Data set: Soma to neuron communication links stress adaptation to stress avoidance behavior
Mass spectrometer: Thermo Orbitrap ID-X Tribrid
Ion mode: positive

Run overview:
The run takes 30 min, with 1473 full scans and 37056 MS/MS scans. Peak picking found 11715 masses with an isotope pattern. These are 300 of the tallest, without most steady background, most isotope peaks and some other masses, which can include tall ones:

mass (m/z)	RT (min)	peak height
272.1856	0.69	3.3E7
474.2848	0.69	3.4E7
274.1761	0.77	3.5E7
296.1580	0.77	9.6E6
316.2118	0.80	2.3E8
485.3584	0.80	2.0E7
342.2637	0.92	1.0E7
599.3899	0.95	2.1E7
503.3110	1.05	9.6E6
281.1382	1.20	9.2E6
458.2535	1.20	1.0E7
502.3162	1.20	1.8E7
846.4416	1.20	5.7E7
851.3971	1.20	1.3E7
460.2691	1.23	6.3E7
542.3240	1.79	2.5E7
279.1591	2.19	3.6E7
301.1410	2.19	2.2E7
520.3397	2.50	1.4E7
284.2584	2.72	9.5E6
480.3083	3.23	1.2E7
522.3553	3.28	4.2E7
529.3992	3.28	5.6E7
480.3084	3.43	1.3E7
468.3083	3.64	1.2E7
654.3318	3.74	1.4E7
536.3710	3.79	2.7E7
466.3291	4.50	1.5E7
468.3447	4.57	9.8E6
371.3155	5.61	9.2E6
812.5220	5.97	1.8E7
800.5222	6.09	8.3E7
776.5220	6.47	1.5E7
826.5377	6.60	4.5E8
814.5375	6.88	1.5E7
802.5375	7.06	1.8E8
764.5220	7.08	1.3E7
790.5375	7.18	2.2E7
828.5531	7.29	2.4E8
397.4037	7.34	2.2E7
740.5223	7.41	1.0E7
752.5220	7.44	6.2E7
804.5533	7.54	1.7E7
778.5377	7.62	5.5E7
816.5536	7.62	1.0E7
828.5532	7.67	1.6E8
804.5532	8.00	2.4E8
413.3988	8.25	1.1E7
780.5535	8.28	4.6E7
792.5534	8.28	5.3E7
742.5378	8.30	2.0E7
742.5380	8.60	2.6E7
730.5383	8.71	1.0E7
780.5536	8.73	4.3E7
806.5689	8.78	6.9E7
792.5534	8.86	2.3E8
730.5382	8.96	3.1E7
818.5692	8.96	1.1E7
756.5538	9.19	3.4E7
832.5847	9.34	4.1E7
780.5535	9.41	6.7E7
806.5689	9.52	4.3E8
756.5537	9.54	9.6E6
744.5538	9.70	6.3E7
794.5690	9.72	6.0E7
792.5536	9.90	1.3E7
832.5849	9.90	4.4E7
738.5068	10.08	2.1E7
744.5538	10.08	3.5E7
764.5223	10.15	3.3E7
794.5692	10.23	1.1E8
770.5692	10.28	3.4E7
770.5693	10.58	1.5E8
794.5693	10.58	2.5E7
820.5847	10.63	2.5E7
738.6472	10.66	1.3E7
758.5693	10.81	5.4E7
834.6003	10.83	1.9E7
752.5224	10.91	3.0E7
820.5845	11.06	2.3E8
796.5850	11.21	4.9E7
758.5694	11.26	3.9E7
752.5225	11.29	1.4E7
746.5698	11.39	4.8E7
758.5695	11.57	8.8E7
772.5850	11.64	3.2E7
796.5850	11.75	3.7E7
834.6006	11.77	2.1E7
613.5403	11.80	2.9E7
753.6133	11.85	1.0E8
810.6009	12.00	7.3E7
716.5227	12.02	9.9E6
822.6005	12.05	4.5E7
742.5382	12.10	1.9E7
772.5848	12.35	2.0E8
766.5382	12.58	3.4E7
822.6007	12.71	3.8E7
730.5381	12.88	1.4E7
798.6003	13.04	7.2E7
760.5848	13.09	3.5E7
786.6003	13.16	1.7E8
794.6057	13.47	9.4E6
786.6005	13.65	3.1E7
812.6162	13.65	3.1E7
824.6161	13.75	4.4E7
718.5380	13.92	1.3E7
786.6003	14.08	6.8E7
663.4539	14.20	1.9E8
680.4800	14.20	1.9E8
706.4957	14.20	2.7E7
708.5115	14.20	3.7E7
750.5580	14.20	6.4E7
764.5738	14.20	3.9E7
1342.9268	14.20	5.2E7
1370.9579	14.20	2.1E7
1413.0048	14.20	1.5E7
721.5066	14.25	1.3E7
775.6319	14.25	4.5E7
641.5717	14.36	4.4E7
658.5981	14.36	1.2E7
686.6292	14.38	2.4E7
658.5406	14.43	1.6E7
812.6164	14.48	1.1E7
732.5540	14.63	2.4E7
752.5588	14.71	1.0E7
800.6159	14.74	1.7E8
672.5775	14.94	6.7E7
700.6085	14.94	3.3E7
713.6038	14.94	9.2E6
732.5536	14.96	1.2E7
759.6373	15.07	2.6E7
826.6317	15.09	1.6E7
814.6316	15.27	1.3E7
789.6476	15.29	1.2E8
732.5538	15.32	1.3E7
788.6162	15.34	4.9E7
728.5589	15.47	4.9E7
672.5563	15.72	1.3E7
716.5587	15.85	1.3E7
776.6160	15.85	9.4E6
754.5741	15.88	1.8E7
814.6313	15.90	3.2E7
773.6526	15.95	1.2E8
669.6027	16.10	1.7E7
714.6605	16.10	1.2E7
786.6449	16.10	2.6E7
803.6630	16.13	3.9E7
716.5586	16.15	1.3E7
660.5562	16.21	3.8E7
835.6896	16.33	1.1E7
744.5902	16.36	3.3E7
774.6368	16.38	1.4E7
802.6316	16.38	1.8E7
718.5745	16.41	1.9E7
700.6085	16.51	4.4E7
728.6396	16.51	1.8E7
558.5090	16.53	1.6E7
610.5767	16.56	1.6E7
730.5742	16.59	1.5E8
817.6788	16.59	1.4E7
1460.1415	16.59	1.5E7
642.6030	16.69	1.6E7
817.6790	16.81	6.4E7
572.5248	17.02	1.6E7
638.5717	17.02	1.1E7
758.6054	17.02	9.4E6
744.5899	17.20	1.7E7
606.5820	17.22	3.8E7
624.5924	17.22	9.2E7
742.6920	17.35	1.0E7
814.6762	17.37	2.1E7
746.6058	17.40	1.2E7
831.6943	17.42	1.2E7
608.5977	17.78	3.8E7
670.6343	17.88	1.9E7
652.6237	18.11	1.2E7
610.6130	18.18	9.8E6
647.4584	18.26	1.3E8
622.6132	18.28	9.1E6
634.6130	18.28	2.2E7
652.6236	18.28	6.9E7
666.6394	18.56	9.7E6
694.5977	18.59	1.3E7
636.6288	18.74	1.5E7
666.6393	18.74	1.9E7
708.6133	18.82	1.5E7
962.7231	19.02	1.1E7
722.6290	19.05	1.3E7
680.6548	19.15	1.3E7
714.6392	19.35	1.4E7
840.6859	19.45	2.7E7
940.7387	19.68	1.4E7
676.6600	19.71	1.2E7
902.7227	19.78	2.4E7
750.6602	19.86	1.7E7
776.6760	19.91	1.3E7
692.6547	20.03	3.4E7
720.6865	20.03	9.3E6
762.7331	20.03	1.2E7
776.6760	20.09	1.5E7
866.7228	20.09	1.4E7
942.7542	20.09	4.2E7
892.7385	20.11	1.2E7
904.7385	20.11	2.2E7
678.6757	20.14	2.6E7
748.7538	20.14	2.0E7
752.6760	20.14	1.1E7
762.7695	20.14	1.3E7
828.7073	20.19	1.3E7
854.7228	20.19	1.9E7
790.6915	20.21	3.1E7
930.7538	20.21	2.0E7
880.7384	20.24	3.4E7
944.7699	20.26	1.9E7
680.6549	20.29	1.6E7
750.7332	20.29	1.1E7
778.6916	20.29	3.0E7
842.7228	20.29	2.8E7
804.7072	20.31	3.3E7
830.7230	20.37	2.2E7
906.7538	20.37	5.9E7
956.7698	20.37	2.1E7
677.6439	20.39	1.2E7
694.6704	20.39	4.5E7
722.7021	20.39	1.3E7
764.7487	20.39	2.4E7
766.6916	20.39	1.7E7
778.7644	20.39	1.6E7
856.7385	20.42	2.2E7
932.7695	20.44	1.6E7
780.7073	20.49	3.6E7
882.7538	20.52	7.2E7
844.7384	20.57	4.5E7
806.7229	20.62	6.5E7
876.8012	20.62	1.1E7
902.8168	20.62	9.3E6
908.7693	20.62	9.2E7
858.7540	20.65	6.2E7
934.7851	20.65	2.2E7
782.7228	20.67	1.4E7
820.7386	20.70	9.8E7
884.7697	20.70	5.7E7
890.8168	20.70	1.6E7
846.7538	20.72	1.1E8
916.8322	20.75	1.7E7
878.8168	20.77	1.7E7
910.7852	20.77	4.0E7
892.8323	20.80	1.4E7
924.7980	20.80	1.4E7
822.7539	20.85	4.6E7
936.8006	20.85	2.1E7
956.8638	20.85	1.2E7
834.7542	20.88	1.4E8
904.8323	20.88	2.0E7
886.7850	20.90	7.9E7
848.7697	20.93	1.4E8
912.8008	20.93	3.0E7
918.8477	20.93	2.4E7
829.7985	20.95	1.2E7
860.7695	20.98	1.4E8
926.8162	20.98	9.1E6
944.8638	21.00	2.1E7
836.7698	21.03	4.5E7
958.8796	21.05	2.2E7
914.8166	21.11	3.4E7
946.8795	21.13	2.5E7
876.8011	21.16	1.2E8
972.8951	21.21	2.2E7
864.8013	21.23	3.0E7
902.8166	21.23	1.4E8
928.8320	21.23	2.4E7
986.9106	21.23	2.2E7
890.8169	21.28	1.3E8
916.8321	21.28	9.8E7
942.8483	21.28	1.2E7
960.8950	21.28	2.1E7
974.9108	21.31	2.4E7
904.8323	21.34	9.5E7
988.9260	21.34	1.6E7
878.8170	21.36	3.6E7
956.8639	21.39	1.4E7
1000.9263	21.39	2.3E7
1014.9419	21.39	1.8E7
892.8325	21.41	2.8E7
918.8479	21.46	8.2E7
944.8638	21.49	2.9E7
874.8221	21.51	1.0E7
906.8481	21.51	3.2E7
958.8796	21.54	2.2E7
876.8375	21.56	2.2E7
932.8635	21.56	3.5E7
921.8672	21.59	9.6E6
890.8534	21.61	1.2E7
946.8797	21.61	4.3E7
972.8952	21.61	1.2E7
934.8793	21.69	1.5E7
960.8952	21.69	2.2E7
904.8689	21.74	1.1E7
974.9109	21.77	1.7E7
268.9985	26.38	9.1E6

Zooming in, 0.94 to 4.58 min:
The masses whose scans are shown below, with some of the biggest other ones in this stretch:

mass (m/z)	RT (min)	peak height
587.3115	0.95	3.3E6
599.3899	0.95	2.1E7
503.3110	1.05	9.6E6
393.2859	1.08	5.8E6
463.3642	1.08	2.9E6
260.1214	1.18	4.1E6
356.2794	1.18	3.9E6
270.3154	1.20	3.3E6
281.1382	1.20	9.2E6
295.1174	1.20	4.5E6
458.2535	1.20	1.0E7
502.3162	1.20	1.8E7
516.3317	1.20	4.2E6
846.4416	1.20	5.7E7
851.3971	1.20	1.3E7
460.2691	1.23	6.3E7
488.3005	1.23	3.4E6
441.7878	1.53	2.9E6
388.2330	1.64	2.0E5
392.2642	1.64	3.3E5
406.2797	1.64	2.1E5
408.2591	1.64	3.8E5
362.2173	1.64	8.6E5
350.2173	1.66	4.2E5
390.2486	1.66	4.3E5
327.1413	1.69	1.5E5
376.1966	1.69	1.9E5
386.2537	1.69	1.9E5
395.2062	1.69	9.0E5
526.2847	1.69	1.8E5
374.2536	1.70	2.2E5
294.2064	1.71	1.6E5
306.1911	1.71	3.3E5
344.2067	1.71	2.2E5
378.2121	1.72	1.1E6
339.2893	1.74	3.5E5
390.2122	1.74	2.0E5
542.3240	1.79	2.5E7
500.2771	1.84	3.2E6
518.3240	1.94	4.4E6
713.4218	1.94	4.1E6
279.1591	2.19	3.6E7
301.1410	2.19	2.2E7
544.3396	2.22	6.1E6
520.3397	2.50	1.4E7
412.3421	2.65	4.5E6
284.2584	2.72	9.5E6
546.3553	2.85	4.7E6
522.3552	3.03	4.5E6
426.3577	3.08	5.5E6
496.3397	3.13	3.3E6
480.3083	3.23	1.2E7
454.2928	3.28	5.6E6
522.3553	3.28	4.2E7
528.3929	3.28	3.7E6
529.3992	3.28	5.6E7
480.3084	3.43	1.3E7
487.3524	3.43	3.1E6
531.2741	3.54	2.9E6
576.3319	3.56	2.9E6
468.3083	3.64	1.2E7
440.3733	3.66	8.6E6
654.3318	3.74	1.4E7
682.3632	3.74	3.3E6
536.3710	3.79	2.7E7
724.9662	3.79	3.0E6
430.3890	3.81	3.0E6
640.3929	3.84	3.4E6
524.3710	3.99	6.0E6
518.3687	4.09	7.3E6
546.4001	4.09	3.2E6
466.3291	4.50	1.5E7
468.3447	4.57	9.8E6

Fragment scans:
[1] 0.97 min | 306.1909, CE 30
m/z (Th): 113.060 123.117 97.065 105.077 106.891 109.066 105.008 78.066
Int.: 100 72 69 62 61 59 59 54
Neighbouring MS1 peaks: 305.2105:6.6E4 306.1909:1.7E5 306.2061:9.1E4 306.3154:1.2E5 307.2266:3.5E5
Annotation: Best ion formula, uncertain: C14H28NO6+. This ion alone may not settle the call. The spectrum may be mixed.

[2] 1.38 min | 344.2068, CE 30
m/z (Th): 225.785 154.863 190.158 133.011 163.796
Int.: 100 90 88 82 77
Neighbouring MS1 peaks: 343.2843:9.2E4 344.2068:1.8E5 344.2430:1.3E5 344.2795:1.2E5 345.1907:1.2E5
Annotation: Best ion formula, uncertain: C17H30NO6+. A better scan would help confirm this. Some main peaks are unassigned, so the spectrum may be mixed. The spectrum may be mixed.

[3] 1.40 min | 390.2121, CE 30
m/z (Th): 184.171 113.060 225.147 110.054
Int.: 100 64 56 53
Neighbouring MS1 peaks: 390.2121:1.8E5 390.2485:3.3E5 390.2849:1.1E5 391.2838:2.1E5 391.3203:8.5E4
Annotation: Best ion formula, uncertain: C18H32NO8+. A better scan would help confirm this. The spectrum may be mixed.

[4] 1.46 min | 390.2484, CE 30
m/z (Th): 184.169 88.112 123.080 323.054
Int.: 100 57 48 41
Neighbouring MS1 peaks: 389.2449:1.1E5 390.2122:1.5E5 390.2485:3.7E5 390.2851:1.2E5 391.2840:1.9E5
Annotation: Best ion formula, uncertain: C19H36NO7+. A better scan would help confirm this. (p = 0.86).
Fragment ions:
- m/z 88.112 C5H14N+
- m/z 123.080 C8H11O+
- m/z 184.169 C11H22NO+

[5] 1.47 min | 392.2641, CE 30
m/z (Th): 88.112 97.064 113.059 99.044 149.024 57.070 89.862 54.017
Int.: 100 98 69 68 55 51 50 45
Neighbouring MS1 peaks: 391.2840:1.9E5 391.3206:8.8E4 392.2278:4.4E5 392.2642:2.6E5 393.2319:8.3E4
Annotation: Best ion formula, uncertain: C19H38NO7+. This ion alone may not settle the call. (p = 0.78) The spectrum may be mixed.
Fragment ions:
- m/z 57.070 C4H9+
- m/z 88.112 C5H14N+
- m/z 97.064 C6H9O+
- m/z 99.044 C5H7O2+
- m/z 113.059 C6H9O2+
- m/z 149.024 C8H5O3+

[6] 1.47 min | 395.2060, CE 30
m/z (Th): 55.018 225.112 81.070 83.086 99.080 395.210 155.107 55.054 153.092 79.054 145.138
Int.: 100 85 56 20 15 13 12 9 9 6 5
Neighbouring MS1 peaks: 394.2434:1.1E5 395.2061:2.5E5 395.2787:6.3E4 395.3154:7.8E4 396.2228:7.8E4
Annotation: Best ion formula, uncertain: C21H31O7+. (p = 0.85).
Fragment ions:
- m/z 55.018 C3H3O+
- m/z 55.054 C4H7+
- m/z 79.054 C6H7+
- m/z 81.070 C6H9+
- m/z 83.086 C6H11+
- m/z 99.080 C6H11O+
- m/z 153.092 C9H13O2+
- m/z 155.107 C9H15O2+
- m/z 225.112 C12H17O4+
- m/z 395.210 precursor

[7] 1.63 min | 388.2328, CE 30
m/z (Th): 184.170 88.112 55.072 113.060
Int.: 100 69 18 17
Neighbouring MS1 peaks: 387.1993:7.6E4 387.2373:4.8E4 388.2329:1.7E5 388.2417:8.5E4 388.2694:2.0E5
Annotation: Best ion formula, uncertain: C19H34NO7+. This ion alone may not settle the call. (p = 0.79) The spectrum may be mixed.
Fragment ions:
- m/z 88.112 C5H14N+
- m/z 113.060 C6H9O2+
- m/z 184.170 C11H22NO+

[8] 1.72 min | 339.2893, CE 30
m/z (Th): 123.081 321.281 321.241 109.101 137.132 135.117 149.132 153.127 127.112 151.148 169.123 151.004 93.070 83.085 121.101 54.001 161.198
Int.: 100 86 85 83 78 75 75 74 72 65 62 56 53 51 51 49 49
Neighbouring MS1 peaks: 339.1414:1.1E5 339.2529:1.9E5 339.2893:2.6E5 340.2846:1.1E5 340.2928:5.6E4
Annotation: Composition C21H39O3+; not identified further. (p = 0.98) The spectrum may be mixed.
Structure candidates for C21H38O3 [M+H]+, most likely first:
- 0.11 1-hydroxypropyl (9Z,12Z)-octadeca-9,12-dienoate, CCCCCC=CCC=CCCCCCCCC(=O)OC(O)CC
- 0.05 2-hydroxydodeca-3,6-dienyl nonanoate, CCCCCC=CCC=CC(O)COC(=O)CCCCCCCC
- 0.04 COC(=O)CC(C)CCC1(C)C(C)CCC2(C)C1CCCC2(C)O
- 0.80 not listed
Fragment ions:
- m/z 83.085 C6H11+
- m/z 93.070 C7H9+
- m/z 109.101 C8H13+
- m/z 121.101 C9H13+
- m/z 123.081 C8H11O+
- m/z 127.112 C8H15O+
- m/z 135.117 C10H15+
- m/z 137.132 C10H17+
- m/z 149.132 C11H17+
- m/z 151.148 C11H19+
- m/z 153.127 C10H17O+
- m/z 169.123 C10H17O2+

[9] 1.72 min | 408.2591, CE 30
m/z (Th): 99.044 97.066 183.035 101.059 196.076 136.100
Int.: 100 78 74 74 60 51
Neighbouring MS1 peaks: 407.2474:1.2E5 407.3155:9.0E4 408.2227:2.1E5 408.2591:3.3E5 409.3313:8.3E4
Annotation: Best ion formula, uncertain: C19H38NO8+. This ion alone may not settle the call. (p = 0.66).
Fragment ions:
- m/z 97.066 C6H9O+
- m/z 99.044 C5H7O2+
- m/z 101.059 C5H9O2+
- m/z 196.076 C13H10NO+

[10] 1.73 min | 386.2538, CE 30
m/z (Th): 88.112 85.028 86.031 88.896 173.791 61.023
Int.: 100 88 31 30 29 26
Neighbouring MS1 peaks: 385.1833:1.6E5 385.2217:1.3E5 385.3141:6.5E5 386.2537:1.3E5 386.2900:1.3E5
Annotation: Best ion formula, uncertain: C20H36NO6+. (p = 0.55) The spectrum may be mixed.
Fragment ions:
- m/z 85.028 C4H5O2+
- m/z 88.112 C5H14N+

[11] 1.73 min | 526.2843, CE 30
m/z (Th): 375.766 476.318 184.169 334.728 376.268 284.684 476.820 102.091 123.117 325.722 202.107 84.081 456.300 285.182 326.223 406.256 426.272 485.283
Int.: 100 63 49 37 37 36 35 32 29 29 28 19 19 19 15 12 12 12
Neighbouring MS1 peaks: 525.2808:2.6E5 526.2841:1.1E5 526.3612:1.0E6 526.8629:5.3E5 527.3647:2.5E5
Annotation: Fragments with one fitting formula: 123.117 C9H15+, 102.091 C5H12NO+, 84.081 C5H10N+. Commonly read as 84.081 (lysine or pipecolate immonium), though other structures fit. The spectrum may be mixed.

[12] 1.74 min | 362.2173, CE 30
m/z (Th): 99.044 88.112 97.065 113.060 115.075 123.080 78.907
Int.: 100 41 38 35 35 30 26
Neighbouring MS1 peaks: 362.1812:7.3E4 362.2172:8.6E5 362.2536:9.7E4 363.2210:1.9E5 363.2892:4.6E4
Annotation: Composition C17H32NO7+; not identified further. (p = 0.97).
Fragment ions:
- m/z 97.065 C6H9O+
- m/z 99.044 C5H7O2+
- m/z 113.060 C6H9O2+
- m/z 115.075 C6H11O2+
- m/z 123.080 C8H11O+

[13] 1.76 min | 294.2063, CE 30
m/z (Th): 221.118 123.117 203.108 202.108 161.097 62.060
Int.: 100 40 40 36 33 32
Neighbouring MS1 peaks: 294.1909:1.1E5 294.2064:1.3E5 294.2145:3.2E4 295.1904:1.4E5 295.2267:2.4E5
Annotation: Composition C17H28NO3+; not identified further. (p = 0.99).
Fragment ions:
- m/z 123.117 C9H15+
- m/z 221.118 C13H17O3+

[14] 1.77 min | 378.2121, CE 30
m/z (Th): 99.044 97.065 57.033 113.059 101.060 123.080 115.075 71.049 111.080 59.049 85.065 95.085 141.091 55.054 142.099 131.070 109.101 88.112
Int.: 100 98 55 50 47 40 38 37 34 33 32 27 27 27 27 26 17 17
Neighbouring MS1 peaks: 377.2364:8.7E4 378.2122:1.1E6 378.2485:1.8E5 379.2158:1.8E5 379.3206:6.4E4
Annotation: Composition C17H32NO8+; not identified further. (p = 0.91).
Fragment ions:
- m/z 55.054 C4H7+
- m/z 57.033 C3H5O+
- m/z 59.049 C3H7O+
- m/z 71.049 C4H7O+
- m/z 85.065 C5H9O+
- m/z 95.085 C7H11+
- m/z 97.065 C6H9O+
- m/z 99.044 C5H7O2+
- m/z 101.060 C5H9O2+
- m/z 109.101 C8H13+
- m/z 111.080 C7H11O+
- m/z 113.059 C6H9O2+
- m/z 115.075 C6H11O2+
- m/z 123.080 C8H11O+
- m/z 131.070 C6H11O3+
- m/z 141.091 C8H13O2+

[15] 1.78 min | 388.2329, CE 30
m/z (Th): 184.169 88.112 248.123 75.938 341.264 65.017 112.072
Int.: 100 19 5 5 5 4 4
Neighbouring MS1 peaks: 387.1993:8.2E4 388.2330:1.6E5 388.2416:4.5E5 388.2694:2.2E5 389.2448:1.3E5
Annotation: Best ion formula, uncertain: C19H34NO7+. A better scan would help confirm this. (p = 0.84) The spectrum may be mixed.
Fragment ions:
- m/z 88.112 C5H14N+
- m/z 184.169 C11H22NO+

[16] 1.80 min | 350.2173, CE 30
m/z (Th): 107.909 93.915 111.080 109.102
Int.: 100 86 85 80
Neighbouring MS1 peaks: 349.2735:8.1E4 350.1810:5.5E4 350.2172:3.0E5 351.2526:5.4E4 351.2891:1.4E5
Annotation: Composition C16H32NO7+; not identified further. A better scan would help confirm this. Some main peaks are unassigned, so the spectrum may be mixed.

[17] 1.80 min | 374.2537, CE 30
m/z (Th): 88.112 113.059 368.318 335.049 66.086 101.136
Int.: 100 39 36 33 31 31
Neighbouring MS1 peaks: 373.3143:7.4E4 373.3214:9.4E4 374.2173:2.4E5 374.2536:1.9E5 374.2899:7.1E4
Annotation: Best ion formula, uncertain: C19H36NO6+. A better scan would help confirm this. (p = 0.87) The spectrum may be mixed.
Fragment ions:
- m/z 88.112 C5H14N+
- m/z 113.059 C6H9O2+

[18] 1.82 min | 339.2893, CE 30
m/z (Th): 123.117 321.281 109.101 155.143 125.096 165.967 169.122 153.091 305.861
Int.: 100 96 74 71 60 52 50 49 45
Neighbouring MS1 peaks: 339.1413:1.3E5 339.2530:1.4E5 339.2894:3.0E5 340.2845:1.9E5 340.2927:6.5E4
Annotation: Composition C21H39O3+; not identified further. May be an in-source fragment. (p = 0.93).
Fragment ions:
- m/z 109.101 C8H13+
- m/z 123.117 C9H15+
- m/z 125.096 C8H13O+
- m/z 153.091 C9H13O2+
- m/z 155.143 C10H19O+
- m/z 169.122 C10H17O2+

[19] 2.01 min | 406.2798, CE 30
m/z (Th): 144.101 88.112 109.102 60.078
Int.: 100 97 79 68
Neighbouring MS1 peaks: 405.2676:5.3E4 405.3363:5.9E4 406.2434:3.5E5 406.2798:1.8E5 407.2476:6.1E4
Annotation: Best ion formula, uncertain: C20H40NO7+. This ion alone may not settle the call. (p = 0.58) The spectrum may be mixed.
Fragment ions:
- m/z 88.112 C5H14N+
- m/z 109.102 C8H13+
- m/z 144.101 C7H14NO2+

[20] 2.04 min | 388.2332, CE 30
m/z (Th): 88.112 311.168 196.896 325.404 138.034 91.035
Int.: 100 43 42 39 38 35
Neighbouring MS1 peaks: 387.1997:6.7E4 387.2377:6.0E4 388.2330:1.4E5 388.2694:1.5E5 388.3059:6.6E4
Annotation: Best ion formula, uncertain: C19H34NO7+. This ion alone may not settle the call. Some main peaks are unassigned, so the spectrum may be mixed. The spectrum may be mixed.

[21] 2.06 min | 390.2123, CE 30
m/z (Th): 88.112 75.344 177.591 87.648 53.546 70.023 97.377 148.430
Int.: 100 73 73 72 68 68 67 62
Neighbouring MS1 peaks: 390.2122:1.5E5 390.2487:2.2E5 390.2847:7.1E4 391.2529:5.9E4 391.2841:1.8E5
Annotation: Best ion formula, uncertain: C18H32NO8+. A better scan would help confirm this. Some main peaks are unassigned, so the spectrum may be mixed. The spectrum may be mixed.

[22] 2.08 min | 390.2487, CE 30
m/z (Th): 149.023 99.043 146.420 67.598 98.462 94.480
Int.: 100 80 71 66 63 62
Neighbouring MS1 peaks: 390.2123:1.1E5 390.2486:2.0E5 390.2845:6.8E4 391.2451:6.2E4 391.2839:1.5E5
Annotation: Best ion formula, uncertain: C19H36NO7+. A better scan would help confirm this. Some main peaks are unassigned, so the spectrum may be mixed.

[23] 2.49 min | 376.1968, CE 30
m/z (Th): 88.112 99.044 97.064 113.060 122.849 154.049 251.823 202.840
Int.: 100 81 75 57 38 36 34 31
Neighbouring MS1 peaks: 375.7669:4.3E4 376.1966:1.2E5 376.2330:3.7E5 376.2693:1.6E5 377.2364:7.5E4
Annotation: Best ion formula, uncertain: C17H30NO8+. (p = 0.57) The spectrum may be mixed.
Fragment ions:
- m/z 88.112 C5H14N+
- m/z 97.064 C6H9O+
- m/z 99.044 C5H7O2+
- m/z 113.060 C6H9O2+
- m/z 154.049 C7H8NO3+

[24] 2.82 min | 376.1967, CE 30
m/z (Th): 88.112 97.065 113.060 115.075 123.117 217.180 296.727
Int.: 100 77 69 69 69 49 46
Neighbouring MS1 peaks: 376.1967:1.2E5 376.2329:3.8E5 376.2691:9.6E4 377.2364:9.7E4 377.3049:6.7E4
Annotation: Best ion formula, uncertain: C17H30NO8+. A better scan would help confirm this. (p = 0.84) The spectrum may be mixed.
Fragment ions:
- m/z 97.065 C6H9O+
- m/z 113.060 C6H9O2+
- m/z 115.075 C6H11O2+
- m/z 123.117 C9H15+
- m/z 217.180 C12H25O3+

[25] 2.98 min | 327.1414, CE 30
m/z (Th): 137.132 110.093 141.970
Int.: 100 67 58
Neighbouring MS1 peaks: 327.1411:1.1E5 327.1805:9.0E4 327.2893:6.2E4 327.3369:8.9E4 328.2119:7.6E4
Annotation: Best ion formula, uncertain: C14H24NaO7+. This ion alone may not settle the call. The spectrum may be mixed.

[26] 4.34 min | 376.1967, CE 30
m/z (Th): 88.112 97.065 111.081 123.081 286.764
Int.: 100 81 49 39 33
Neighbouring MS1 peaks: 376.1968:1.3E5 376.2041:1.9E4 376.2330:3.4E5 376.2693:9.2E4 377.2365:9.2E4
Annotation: Best ion formula, uncertain: C17H30NO8+. This spectrum alone may not be enough to confirm it. (p = 0.76) The spectrum may be mixed.
Fragment ions:
- m/z 97.065 C6H9O+

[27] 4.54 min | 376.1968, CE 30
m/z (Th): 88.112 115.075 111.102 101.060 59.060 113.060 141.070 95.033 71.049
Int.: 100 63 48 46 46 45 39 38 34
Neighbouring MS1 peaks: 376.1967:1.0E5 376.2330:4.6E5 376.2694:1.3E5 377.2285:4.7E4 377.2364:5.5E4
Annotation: Best ion formula, uncertain: C17H30NO8+. This spectrum alone may not be enough to confirm it. (p = 0.71) The spectrum may be mixed.
Fragment ions:
- m/z 71.049 C4H7O+
- m/z 95.033 C2H7O4+
- m/z 101.060 C5H9O2+
- m/z 113.060 C6H9O2+
- m/z 115.075 C6H11O2+
- m/z 141.070 C11H9+

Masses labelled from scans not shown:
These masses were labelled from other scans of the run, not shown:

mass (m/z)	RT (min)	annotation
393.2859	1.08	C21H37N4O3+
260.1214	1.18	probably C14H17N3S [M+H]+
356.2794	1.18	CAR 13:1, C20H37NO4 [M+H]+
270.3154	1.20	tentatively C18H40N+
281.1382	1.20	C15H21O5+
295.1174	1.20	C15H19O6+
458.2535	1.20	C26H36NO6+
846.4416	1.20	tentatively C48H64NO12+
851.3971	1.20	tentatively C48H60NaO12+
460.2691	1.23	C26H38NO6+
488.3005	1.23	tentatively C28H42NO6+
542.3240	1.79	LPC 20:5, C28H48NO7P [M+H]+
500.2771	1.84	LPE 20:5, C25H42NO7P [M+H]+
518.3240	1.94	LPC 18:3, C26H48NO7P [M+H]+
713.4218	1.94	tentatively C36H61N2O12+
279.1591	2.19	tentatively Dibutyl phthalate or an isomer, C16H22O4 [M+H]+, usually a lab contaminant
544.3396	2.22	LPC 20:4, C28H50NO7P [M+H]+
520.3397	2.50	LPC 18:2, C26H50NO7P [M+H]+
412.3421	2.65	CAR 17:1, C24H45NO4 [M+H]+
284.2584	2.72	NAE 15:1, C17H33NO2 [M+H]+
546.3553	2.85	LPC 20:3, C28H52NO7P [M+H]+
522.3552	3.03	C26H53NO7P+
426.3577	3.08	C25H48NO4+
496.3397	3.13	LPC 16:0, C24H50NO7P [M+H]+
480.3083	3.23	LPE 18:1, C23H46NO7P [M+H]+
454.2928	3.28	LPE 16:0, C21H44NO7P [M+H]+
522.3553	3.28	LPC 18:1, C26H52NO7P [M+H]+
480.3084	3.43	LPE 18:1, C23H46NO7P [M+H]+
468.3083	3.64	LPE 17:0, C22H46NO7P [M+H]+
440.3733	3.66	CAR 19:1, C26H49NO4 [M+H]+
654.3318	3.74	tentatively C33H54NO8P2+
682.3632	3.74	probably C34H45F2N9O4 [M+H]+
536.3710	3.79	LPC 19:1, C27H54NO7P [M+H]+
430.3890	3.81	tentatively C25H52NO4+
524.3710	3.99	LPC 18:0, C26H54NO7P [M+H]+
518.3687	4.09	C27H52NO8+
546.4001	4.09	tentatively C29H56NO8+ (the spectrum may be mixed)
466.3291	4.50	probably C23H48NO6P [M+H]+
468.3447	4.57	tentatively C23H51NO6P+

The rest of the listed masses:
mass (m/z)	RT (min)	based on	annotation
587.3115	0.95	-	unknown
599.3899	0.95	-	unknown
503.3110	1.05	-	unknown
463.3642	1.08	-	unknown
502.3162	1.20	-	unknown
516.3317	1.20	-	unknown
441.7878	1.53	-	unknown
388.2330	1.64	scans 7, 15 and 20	tentatively C19H34NO7+ (the spectrum may be mixed)
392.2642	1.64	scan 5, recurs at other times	tentatively C19H38NO7+ (the spectrum may be mixed) (perhaps background, or a peak's tail)
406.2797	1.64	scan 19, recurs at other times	tentatively C20H40NO7+ (the spectrum may be mixed) (perhaps background, or a peak's tail)
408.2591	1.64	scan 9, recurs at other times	tentatively C19H38NO8+ (perhaps background, or a peak's tail)
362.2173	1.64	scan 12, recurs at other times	C17H32NO7+ (perhaps background, or a peak's tail)
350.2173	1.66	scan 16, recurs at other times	probably C16H32NO7+ (the spectrum may be mixed) (perhaps background, or a peak's tail)
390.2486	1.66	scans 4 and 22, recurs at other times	tentatively C19H36NO7+ (perhaps background, or a peak's tail)
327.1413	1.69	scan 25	tentatively C14H24NaO7+ (the spectrum may be mixed)
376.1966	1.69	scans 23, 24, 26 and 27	tentatively C17H30NO8+ (the spectrum may be mixed)
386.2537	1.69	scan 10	tentatively C20H36NO6+ (the spectrum may be mixed)
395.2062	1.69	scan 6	tentatively C21H31O7+
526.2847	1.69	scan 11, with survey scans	probably an isotope peak of 525.2805
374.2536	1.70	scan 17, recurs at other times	tentatively C19H36NO6+ (the spectrum may be mixed) (perhaps background, or a peak's tail)
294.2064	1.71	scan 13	C17H28NO3+
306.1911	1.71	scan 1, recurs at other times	tentatively C14H28NO6+ (the spectrum may be mixed) (perhaps background, or a peak's tail)
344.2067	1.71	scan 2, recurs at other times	tentatively C17H30NO6+ (the spectrum may be mixed) (perhaps background, or a peak's tail)
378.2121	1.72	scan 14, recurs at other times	C17H32NO8+ (perhaps background, or a peak's tail)
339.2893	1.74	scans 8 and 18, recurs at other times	C21H39O3+ (the spectrum may be mixed) (perhaps background, or a peak's tail)
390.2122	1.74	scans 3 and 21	tentatively C18H32NO8+ (the spectrum may be mixed)
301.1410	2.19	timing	probably [M+Na]+ of the molecule that gives 279.1591 (tentatively Dibutyl phthalate or an isomer), usually a lab contaminant
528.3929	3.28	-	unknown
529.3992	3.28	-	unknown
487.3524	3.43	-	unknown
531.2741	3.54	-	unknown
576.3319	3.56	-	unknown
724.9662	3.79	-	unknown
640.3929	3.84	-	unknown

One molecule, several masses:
- At 2.19 min, 2 masses probably come from one molecule, tentatively Dibutyl phthalate or an isomer (C16H22O4), usually a lab contaminant: 279.1591 [M+H]+ and 301.1410 [M+Na]+.